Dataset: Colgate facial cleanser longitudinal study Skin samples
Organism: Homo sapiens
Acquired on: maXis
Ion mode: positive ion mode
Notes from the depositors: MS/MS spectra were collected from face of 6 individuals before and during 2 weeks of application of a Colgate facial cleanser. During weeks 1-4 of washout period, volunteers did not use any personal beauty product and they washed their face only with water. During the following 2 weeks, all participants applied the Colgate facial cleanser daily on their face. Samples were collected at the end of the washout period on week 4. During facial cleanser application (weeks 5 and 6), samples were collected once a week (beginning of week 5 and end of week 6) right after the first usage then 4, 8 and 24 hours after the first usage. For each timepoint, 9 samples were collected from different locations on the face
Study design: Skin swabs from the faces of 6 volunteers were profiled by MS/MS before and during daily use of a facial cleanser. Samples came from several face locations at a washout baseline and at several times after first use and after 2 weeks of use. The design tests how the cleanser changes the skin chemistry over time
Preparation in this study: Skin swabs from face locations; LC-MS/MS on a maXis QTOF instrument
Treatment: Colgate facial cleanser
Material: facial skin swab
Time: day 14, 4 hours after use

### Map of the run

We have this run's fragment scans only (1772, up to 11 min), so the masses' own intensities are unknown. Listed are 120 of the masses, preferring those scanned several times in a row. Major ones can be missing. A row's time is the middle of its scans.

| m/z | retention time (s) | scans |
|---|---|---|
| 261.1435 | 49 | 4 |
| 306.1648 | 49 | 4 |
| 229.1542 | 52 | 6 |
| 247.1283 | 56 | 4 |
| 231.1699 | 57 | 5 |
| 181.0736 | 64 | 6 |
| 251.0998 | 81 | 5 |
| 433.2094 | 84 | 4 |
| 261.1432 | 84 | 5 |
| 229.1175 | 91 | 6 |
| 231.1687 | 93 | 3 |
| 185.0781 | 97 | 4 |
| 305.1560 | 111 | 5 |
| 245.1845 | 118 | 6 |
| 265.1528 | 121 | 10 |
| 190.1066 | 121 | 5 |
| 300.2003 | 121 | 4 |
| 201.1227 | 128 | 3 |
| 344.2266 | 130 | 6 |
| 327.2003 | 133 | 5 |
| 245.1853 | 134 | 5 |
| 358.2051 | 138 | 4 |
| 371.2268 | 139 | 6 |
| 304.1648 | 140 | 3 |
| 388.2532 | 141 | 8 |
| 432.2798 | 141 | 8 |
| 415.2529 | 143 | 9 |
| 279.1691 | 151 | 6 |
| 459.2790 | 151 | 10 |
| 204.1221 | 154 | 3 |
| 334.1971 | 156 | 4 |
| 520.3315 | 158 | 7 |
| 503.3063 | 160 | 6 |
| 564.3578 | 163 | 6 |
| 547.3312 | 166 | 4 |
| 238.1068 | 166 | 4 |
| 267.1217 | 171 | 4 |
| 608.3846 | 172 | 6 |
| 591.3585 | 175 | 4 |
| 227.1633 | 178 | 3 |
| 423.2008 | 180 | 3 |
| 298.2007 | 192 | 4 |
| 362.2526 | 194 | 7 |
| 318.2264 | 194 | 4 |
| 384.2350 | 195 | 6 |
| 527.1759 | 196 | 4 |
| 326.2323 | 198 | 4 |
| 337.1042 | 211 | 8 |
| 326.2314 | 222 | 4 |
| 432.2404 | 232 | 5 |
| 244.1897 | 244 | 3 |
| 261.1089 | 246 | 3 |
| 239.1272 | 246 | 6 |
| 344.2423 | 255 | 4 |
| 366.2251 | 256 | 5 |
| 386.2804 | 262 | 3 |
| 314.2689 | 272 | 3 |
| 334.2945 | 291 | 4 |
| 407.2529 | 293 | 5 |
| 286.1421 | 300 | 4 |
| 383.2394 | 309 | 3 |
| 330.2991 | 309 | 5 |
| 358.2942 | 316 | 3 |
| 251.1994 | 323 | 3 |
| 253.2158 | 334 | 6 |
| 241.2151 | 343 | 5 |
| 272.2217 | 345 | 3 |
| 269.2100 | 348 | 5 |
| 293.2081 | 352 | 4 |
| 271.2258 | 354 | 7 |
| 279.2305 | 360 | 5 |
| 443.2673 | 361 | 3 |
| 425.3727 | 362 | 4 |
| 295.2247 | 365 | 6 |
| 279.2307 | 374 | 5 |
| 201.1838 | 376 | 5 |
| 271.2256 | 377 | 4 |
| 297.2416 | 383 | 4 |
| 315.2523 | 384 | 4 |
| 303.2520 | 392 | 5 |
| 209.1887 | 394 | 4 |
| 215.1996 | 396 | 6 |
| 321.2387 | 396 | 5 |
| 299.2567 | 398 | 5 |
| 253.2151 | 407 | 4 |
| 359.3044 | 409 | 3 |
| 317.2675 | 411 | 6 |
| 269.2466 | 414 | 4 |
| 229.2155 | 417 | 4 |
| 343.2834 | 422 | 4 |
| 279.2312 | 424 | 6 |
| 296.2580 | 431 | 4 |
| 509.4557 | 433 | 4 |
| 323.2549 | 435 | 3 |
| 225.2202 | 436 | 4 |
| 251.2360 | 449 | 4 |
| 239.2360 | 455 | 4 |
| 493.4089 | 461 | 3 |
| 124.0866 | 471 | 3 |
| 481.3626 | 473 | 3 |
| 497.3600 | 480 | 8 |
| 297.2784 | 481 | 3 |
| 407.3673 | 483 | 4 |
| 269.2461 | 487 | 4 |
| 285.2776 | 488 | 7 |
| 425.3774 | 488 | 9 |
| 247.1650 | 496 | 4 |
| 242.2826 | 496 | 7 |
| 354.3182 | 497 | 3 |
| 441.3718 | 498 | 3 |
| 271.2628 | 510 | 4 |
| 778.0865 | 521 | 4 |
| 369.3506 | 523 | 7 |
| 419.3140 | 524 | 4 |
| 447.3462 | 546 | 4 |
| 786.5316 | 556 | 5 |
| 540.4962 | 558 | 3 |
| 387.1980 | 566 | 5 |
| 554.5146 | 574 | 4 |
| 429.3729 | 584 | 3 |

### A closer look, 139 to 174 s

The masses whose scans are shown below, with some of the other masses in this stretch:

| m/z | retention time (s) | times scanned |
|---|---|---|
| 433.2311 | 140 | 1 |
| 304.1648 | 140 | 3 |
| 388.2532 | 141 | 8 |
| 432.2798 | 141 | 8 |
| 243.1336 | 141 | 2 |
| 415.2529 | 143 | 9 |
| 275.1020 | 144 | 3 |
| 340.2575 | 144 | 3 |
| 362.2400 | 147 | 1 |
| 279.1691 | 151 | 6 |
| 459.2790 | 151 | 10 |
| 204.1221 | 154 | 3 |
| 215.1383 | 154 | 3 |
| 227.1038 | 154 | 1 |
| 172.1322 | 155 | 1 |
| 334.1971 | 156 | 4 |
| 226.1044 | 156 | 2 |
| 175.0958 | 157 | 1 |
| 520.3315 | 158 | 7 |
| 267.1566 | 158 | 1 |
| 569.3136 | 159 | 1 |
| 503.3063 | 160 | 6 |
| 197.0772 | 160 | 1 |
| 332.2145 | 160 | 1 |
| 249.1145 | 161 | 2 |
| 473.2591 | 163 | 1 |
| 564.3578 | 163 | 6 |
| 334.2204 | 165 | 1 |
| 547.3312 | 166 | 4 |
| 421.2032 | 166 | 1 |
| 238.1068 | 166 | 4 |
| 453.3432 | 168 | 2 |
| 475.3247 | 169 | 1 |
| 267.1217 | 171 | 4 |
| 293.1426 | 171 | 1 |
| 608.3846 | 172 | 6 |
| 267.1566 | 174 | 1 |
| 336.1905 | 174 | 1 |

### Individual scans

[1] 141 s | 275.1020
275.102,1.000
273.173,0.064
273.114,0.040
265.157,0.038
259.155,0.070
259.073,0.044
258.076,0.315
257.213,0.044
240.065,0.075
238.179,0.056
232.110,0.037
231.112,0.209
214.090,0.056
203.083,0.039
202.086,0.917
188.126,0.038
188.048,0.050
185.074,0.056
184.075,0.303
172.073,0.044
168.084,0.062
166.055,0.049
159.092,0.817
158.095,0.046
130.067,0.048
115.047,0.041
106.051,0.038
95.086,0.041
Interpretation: The ion is best explained as C14H15N2O4+.
Peaks: 95.086 C7H11+; 106.051 C3H8NO3+; 158.095 C11H12N+; 159.092 C10H11N2+; 184.075 C12H10NO+ (C2H5NO3 lost); 202.086 C12H12NO2+ (C2H3NO2 lost); 203.083 C11H11N2O2+ (C3H4O2 lost); 231.112 C13H15N2O2+ (CO2 lost); 240.065 C14H10NO3+ (H2O + NH3 lost); 258.076 C14H12NO4+ (NH3 lost); 275.102 C14H15N2O4+ (precursor)

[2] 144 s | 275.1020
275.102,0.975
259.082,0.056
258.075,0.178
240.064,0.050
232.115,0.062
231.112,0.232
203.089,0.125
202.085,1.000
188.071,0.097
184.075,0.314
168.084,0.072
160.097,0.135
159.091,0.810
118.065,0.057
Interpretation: Level 4: C14H15N2O4+.
Peaks: 118.065 C8H8N+; 159.091 C10H11N2+; 188.071 C11H10NO2+ (C3H5NO2 lost); 202.085 C12H12NO2+ (C2H3NO2 lost); 231.112 C13H15N2O2+ (CO2 lost); 240.064 C14H10NO3+ (H2O + NH3 lost); 258.075 C14H12NO4+ (NH3 lost); 275.102 C14H15N2O4+ (precursor)

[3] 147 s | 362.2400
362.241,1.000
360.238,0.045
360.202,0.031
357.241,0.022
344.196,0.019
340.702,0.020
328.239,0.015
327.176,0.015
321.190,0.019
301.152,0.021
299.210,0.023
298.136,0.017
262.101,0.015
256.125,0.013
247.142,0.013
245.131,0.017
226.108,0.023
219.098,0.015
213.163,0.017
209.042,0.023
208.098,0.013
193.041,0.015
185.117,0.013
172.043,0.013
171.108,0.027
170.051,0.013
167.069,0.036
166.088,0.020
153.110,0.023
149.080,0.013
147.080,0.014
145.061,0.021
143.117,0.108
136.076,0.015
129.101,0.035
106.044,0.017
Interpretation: Ion formula C18H33N3NaO3+; adduct and structure open. This ion alone may not settle the call.

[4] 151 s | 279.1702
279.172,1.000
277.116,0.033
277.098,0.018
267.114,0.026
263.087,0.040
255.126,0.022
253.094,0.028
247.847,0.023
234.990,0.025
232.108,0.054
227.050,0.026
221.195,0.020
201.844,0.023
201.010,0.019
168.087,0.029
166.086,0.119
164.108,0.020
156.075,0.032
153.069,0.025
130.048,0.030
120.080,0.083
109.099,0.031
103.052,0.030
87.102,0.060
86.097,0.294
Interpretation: Ion C15H23N2O3+, likely [M+H]+ of C15H22N2O3; structure open. Likely class: Carboxylic acids and derivatives.
Candidates for C15H22N2O3 [M+H]+, with the chance of each: H-Leu-Phe-OH, CC(C)CC(N)C(=O)NC(Cc1ccccc1)C(=O)O, p=18%; H-Ile-Phe, CCC(C)C(N)C(=O)NC(Cc1ccccc1)C(=O)O, p=9%; not listed, p=73%
Peaks: 86.097 C5H12N+; 120.080 C8H10N+; 153.069 C12H9+; 164.108 C10H14NO+; 166.086 C9H12NO2+; 279.172 C15H23N2O3+ (precursor)

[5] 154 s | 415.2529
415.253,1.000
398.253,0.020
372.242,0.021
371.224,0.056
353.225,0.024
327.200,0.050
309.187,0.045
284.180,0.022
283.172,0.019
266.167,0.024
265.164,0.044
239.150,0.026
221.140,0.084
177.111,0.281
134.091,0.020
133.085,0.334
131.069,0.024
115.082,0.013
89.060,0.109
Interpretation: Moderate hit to Nonaethylene glycol, OCCOCCOCCOCCOCCOCCOCCOCCOCCO; C18H38O10 as [M+H]+. The formula is firmer than the structure.
Peaks: 89.060 C4H9O2+; 131.069 C6H11O3+; 133.085 C6H13O3+; 177.111 C8H17O4+; 239.150 C10H23O6+; 265.164 C12H25O6+; 283.172 C12H27O7+; 327.200 C14H31O8+ (C4H8O2 lost); 415.253 C18H39O10+ (precursor)

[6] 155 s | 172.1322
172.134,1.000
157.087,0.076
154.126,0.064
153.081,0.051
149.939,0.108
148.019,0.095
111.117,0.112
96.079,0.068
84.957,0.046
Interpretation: Best ion formula, uncertain: C9H18NO2+. May be an in-source fragment.

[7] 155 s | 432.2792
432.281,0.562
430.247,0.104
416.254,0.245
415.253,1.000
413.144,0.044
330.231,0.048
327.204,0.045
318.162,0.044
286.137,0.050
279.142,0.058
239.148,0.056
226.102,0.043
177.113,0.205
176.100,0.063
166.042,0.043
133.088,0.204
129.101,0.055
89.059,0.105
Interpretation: Elutes with scan 5, and the two masses fit one molecule, C18H38O10, as [M+H]+ there and [M+NH4]+ here. So this ion is probably C18H42NO10+.
Peaks: 89.059 C4H9O2+; 177.113 C8H17O4+; 239.148 C10H23O6+; 415.253 C18H39O10+ (NH3 lost); 432.281 C18H42NO10+ (precursor)

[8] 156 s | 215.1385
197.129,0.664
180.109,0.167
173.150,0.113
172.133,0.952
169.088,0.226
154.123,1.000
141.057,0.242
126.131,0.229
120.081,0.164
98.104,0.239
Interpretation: Ion C10H19N2O3+, likely [M+H]+ of C10H18N2O3; structure open.
Candidates for C10H18N2O3 [M+H]+, with the chance of each: Dethiobiotin, CC1NC(=O)NC1CCCCCC(=O)O, p=36%; 2-[1-[(carbamoylamino)methyl]cyclohexyl]acetic acid, NC(=O)NCC1(CC(=O)O)CCCCC1, p=16%; not listed, p=48%
Peaks: 120.081 C8H10N+; 154.123 C9H16NO+ (CH3NO2 lost); 172.133 C9H18NO2+ (HNCO lost); 197.129 C10H17N2O2+ (H2O lost)

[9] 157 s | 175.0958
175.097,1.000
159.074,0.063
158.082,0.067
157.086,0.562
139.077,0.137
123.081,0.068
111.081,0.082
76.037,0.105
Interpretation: Ion C8H15O4+, likely [M+H]+ of C8H14O4; structure open.
Candidates for C8H14O4 [M+H]+, with the chance of each: Suberic acid, O=C(O)CCCCCCC(=O)O, p=19%; not listed, p=81%
Peaks: 111.081 C7H11O+ (CH2O2 + H2O lost); 157.086 C8H13O3+ (H2O lost); 175.097 C8H15O4+ (precursor)

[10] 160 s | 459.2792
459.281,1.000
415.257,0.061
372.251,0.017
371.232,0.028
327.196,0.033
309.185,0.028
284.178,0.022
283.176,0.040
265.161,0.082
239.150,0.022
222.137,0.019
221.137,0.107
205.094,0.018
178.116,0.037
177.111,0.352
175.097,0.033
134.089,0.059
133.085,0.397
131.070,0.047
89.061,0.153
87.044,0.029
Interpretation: Neutral formula C20H42O11 ([M+H]+); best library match decaethylene glycol, SMILES OCCOCCOCCOCCOCCOCCOCCOCCOCCOCCO. No standard was run, so an isomer is possible.
Peaks: 87.044 C4H7O2+; 89.061 C4H9O2+ (piece *CCOCCO); 131.070 C6H11O3+; 133.085 C6H13O3+ (piece *CCOCCOCCO); 175.097 C8H15O4+; 177.111 C8H17O4+ (piece *CCOCCOCCOCCO); 221.137 C10H21O5+ (piece *CCOCCOCCOCCOCCO); 239.150 C10H23O6+ (piece *OCCOCCOCCOCCOCCO); 283.176 C12H27O7+ (piece *OCCOCCOCCOCCOCCOCCO); 459.281 C20H43O11+ (precursor)

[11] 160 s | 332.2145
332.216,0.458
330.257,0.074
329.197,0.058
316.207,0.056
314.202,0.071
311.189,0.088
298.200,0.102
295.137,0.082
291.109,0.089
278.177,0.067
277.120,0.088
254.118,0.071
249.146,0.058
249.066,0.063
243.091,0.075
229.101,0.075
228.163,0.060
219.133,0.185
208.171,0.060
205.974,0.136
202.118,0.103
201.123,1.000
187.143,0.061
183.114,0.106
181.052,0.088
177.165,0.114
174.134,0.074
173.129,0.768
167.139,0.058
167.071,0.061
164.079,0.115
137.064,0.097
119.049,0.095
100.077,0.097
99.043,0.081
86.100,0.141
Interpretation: Best ion formula, uncertain: C15H30N3O5+. This scan alone may not settle the call.
Candidates for C15H29N3O5 [M+H]+, with the chance of each: Ser-Leu-Leu, CC(C)CC(NC(=O)C(CC(C)C)NC(=O)C(N)CO)C(=O)O, p=13%; Ser-Ile-Ile, CCC(C)C(NC(=O)C(NC(=O)C(N)CO)C(C)CC)C(=O)O, p=10%; Ser-Ile-Leu, CCC(C)C(NC(=O)C(N)CO)C(=O)NC(CC(C)C)C(=O)O, p=8%; Ser-Leu-Ile, CCC(C)C(NC(=O)C(CC(C)C)NC(=O)C(N)CO)C(=O)O, p=5%; not listed, p=64%
Peaks: 99.043 C5H7O2+; 100.077 C5H10NO+; 119.049 C8H7O+; 167.071 C9H11O3+; 173.129 C8H17N2O2+; 177.165 C13H21+; 187.143 C9H19N2O2+; 201.123 C9H17N2O3+; 202.118 C8H16N3O3+; 208.171 C13H22NO+; 219.133 C9H19N2O4+; 332.216 C15H30N3O5+ (precursor)

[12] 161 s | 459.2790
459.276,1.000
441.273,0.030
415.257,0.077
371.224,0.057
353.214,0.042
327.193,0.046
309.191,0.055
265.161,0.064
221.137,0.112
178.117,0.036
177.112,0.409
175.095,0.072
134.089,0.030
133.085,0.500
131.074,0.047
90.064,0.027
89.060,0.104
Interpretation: Tentative: decaethylene glycol (C20H42O11, [M+H]+), OCCOCCOCCOCCOCCOCCOCCOCCOCCOCCO, or a close isomer.
Peaks: 89.060 C4H9O2+; 133.085 C6H13O3+; 175.095 C8H15O4+; 177.112 C8H17O4+; 221.137 C10H21O5+; 309.191 C14H29O7+; 353.214 C16H33O8+; 371.224 C16H35O9+ (C4H8O2 lost); 459.276 C20H43O11+ (precursor)

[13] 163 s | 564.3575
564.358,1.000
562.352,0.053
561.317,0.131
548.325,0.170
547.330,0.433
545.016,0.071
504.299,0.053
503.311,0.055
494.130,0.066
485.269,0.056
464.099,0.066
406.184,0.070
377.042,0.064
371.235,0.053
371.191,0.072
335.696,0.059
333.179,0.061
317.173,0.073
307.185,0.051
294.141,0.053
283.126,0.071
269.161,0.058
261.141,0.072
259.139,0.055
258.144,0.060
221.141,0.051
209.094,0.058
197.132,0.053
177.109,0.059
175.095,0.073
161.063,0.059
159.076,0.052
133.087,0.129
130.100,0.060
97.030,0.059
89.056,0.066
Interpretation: Ion formula C24H54NO13+; adduct and structure open. This scan alone may not settle the call.

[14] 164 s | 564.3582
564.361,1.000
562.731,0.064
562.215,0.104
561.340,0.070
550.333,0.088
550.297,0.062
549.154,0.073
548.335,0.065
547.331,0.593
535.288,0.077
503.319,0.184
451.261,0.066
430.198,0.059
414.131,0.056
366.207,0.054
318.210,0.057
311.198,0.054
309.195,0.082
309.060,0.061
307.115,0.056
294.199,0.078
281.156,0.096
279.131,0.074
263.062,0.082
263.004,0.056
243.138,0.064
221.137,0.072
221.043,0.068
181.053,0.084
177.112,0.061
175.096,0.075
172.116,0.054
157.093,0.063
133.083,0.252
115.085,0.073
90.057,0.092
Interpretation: Ion formula C24H54NO13+; adduct and structure open. This scan alone may not settle the call.

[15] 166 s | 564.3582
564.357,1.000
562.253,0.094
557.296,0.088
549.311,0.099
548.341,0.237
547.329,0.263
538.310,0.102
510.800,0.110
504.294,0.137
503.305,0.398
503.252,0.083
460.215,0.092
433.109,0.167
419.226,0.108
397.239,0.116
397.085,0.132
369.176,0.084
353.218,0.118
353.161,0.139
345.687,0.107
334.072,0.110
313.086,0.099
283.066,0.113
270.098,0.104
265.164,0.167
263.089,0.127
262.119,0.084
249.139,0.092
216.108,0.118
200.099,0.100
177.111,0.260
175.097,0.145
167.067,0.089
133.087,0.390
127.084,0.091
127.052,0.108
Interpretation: Ion formula C24H54NO13+; adduct and structure open. This scan alone may not settle the call.

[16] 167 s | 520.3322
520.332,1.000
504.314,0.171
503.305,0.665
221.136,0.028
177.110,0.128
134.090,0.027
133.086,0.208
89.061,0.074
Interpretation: [M+NH4]+ of C22H46O12, probably undecaethylene glycol, OCCOCCOCCOCCOCCOCCOCCOCCOCCOCCOCCO. This scan alone may not settle the call.
Candidates for C22H46O12 [M+NH4]+, with the chance of each: undecaethylene glycol, OCCOCCOCCOCCOCCOCCOCCOCCOCCOCCOCCO, p=71%; not listed, p=29%
Peaks: 133.086 C6H13O3+ (piece *CCOCCOCCO); 503.305 C22H47O12+ (NH3 lost); 520.332 C22H50NO12+ (precursor)

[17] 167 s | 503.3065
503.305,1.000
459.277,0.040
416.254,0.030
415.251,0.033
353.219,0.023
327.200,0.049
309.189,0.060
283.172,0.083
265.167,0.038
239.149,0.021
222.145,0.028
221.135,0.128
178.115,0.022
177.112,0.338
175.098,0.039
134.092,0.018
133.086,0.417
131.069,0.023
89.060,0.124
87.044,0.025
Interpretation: Elutes with scan 16, and together they fit one molecule, C22H46O12, as [M+NH4]+ there and [M+H]+ here. [M+H]+ of C22H46O12: undecaethylene glycol, OCCOCCOCCOCCOCCOCCOCCOCCOCCOCCOCCO.
Candidates for C22H46O12 [M+H]+, with the chance of each: undecaethylene glycol, OCCOCCOCCOCCOCCOCCOCCOCCOCCOCCOCCO, p=92%; not listed, p=8%
Peaks: 87.044 C4H7O2+; 89.060 C4H9O2+ (piece *CCOCCO); 131.069 C6H11O3+; 133.086 C6H13O3+ (piece *CCOCCOCCO); 175.098 C8H15O4+; 177.112 C8H17O4+ (piece *CCOCCOCCOCCO); 239.149 C10H23O6+ (piece *OCCOCCOCCOCCOCCO); 309.189 C14H29O7+ (piece *CCOCCOCCOCCOCCOCCOCCO); 327.200 C14H31O8+ (piece *OCCOCCOCCOCCOCCOCCOCCO); 353.219 C16H33O8+ (piece *CCOCCOCCOCCOCCOCCOCCOCCO); 415.251 C18H39O10+ (piece *OCCOCCOCCOCCOCCOCCOCCOCCOCCO); 459.277 C20H43O11+ (C2H4O lost); 503.305 C22H47O12+ (precursor)

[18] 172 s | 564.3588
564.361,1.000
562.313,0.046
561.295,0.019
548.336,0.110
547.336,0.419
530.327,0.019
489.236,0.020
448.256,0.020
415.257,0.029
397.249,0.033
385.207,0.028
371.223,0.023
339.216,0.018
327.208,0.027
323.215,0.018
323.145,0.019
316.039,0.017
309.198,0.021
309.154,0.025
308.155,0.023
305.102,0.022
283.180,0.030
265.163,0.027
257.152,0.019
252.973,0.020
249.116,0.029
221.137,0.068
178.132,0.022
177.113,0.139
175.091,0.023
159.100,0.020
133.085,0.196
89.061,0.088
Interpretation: [M+NH4]+ of C24H50O13, probably dodecaethylene glycol, OCCOCCOCCOCCOCCOCCOCCOCCOCCOCCOCCOCCO. Likely class: Organooxygen compounds.
Candidates for C24H50O13 [M+NH4]+, with the chance of each: dodecaethylene glycol, OCCOCCOCCOCCOCCOCCOCCOCCOCCOCCOCCOCCO, p=88%; not listed, p=12%
Peaks: 133.085 C6H13O3+ (piece *CCOCCOCCO); 177.113 C8H17O4+ (piece *CCOCCOCCOCCO); 221.137 C10H21O5+ (piece *CCOCCOCCOCCOCCO); 257.152 C17H21O2+; 265.163 C12H25O6+ (piece *CCOCCOCCOCCOCCOCCO); 309.154 C13H25O8+; 448.256 C21H38NO9+; 547.336 C24H51O13+ (NH3 lost); 564.361 C24H54NO13+ (precursor)

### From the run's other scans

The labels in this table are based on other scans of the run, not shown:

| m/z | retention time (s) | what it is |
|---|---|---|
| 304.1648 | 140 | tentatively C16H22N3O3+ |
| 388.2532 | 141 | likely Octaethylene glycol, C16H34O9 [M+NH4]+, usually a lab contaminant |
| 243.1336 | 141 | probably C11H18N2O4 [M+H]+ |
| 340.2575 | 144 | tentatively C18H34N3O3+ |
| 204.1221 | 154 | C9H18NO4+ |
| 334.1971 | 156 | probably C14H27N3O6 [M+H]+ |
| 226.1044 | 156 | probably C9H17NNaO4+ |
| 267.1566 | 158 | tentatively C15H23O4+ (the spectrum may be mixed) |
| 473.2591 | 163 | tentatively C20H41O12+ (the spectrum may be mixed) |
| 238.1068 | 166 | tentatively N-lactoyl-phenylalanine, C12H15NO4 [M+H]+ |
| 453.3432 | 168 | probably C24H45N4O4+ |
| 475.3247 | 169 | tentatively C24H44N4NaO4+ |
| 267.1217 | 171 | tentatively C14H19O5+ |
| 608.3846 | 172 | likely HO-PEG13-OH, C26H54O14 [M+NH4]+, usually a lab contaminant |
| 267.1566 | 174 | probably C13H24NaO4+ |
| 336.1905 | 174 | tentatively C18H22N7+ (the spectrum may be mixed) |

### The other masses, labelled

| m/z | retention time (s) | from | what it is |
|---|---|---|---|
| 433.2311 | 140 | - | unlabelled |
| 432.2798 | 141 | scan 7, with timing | probably [M+NH4]+ of the molecule that gives 415.2529 (tentatively Nonaethylene glycol or an isomer), usually a lab contaminant |
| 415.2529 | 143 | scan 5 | tentatively Nonaethylene glycol or an isomer, C18H38O10 [M+H]+, usually a lab contaminant |
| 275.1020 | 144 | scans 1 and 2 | C14H15N2O4+ |
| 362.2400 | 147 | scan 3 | probably C18H33N3NaO3+ |
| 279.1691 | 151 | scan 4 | probably C15H22N2O3 [M+H]+ |
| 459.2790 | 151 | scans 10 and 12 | putatively decaethylene glycol, C20H42O11 [M+H]+, usually a lab contaminant |
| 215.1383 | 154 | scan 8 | probably C10H18N2O3 [M+H]+ |
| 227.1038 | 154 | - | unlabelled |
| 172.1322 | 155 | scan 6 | tentatively C9H18NO2+ |
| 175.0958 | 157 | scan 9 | probably C8H14O4 [M+H]+ |
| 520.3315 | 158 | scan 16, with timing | probably [M+NH4]+ of the molecule that gives 503.3063 (undecaethylene glycol), usually a lab contaminant |
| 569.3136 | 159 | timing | probably [M+Na]+ of the molecule that gives 564.3578 (likely dodecaethylene glycol), usually a lab contaminant |
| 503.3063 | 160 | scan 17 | undecaethylene glycol, C22H46O12 [M+H]+, usually a lab contaminant |
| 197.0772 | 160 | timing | probably [M+Na]+ of the molecule that gives 175.0958 (C8H14O4) |
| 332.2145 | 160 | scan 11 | tentatively C15H30N3O5+ |
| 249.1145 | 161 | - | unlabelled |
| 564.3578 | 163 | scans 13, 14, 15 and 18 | likely dodecaethylene glycol, C24H50O13 [M+NH4]+, usually a lab contaminant |
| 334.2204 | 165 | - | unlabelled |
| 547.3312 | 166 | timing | probably [M+H]+ of the molecule that gives 564.3578 (likely dodecaethylene glycol), usually a lab contaminant |
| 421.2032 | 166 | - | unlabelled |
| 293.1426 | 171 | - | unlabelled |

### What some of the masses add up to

- At 143 s, 2 masses probably come from one molecule, tentatively Nonaethylene glycol or an isomer (C18H38O10), usually a lab contaminant: 415.2529 [M+H]+ and 432.2798 [M+NH4]+.
- At 157 s, 2 masses probably come from one molecule, C8H14O4: 175.0958 [M+H]+ and 197.0772 [M+Na]+.
- At 160 s, 2 masses probably come from one molecule, undecaethylene glycol (C22H46O12), usually a lab contaminant: 503.3063 [M+H]+ and 520.3315 [M+NH4]+.
- At 163 s, 3 masses probably come from one molecule, likely dodecaethylene glycol (C24H50O13), usually a lab contaminant: 564.3578 [M+NH4]+, 547.3312 [M+H]+ and 569.3136 [M+Na]+.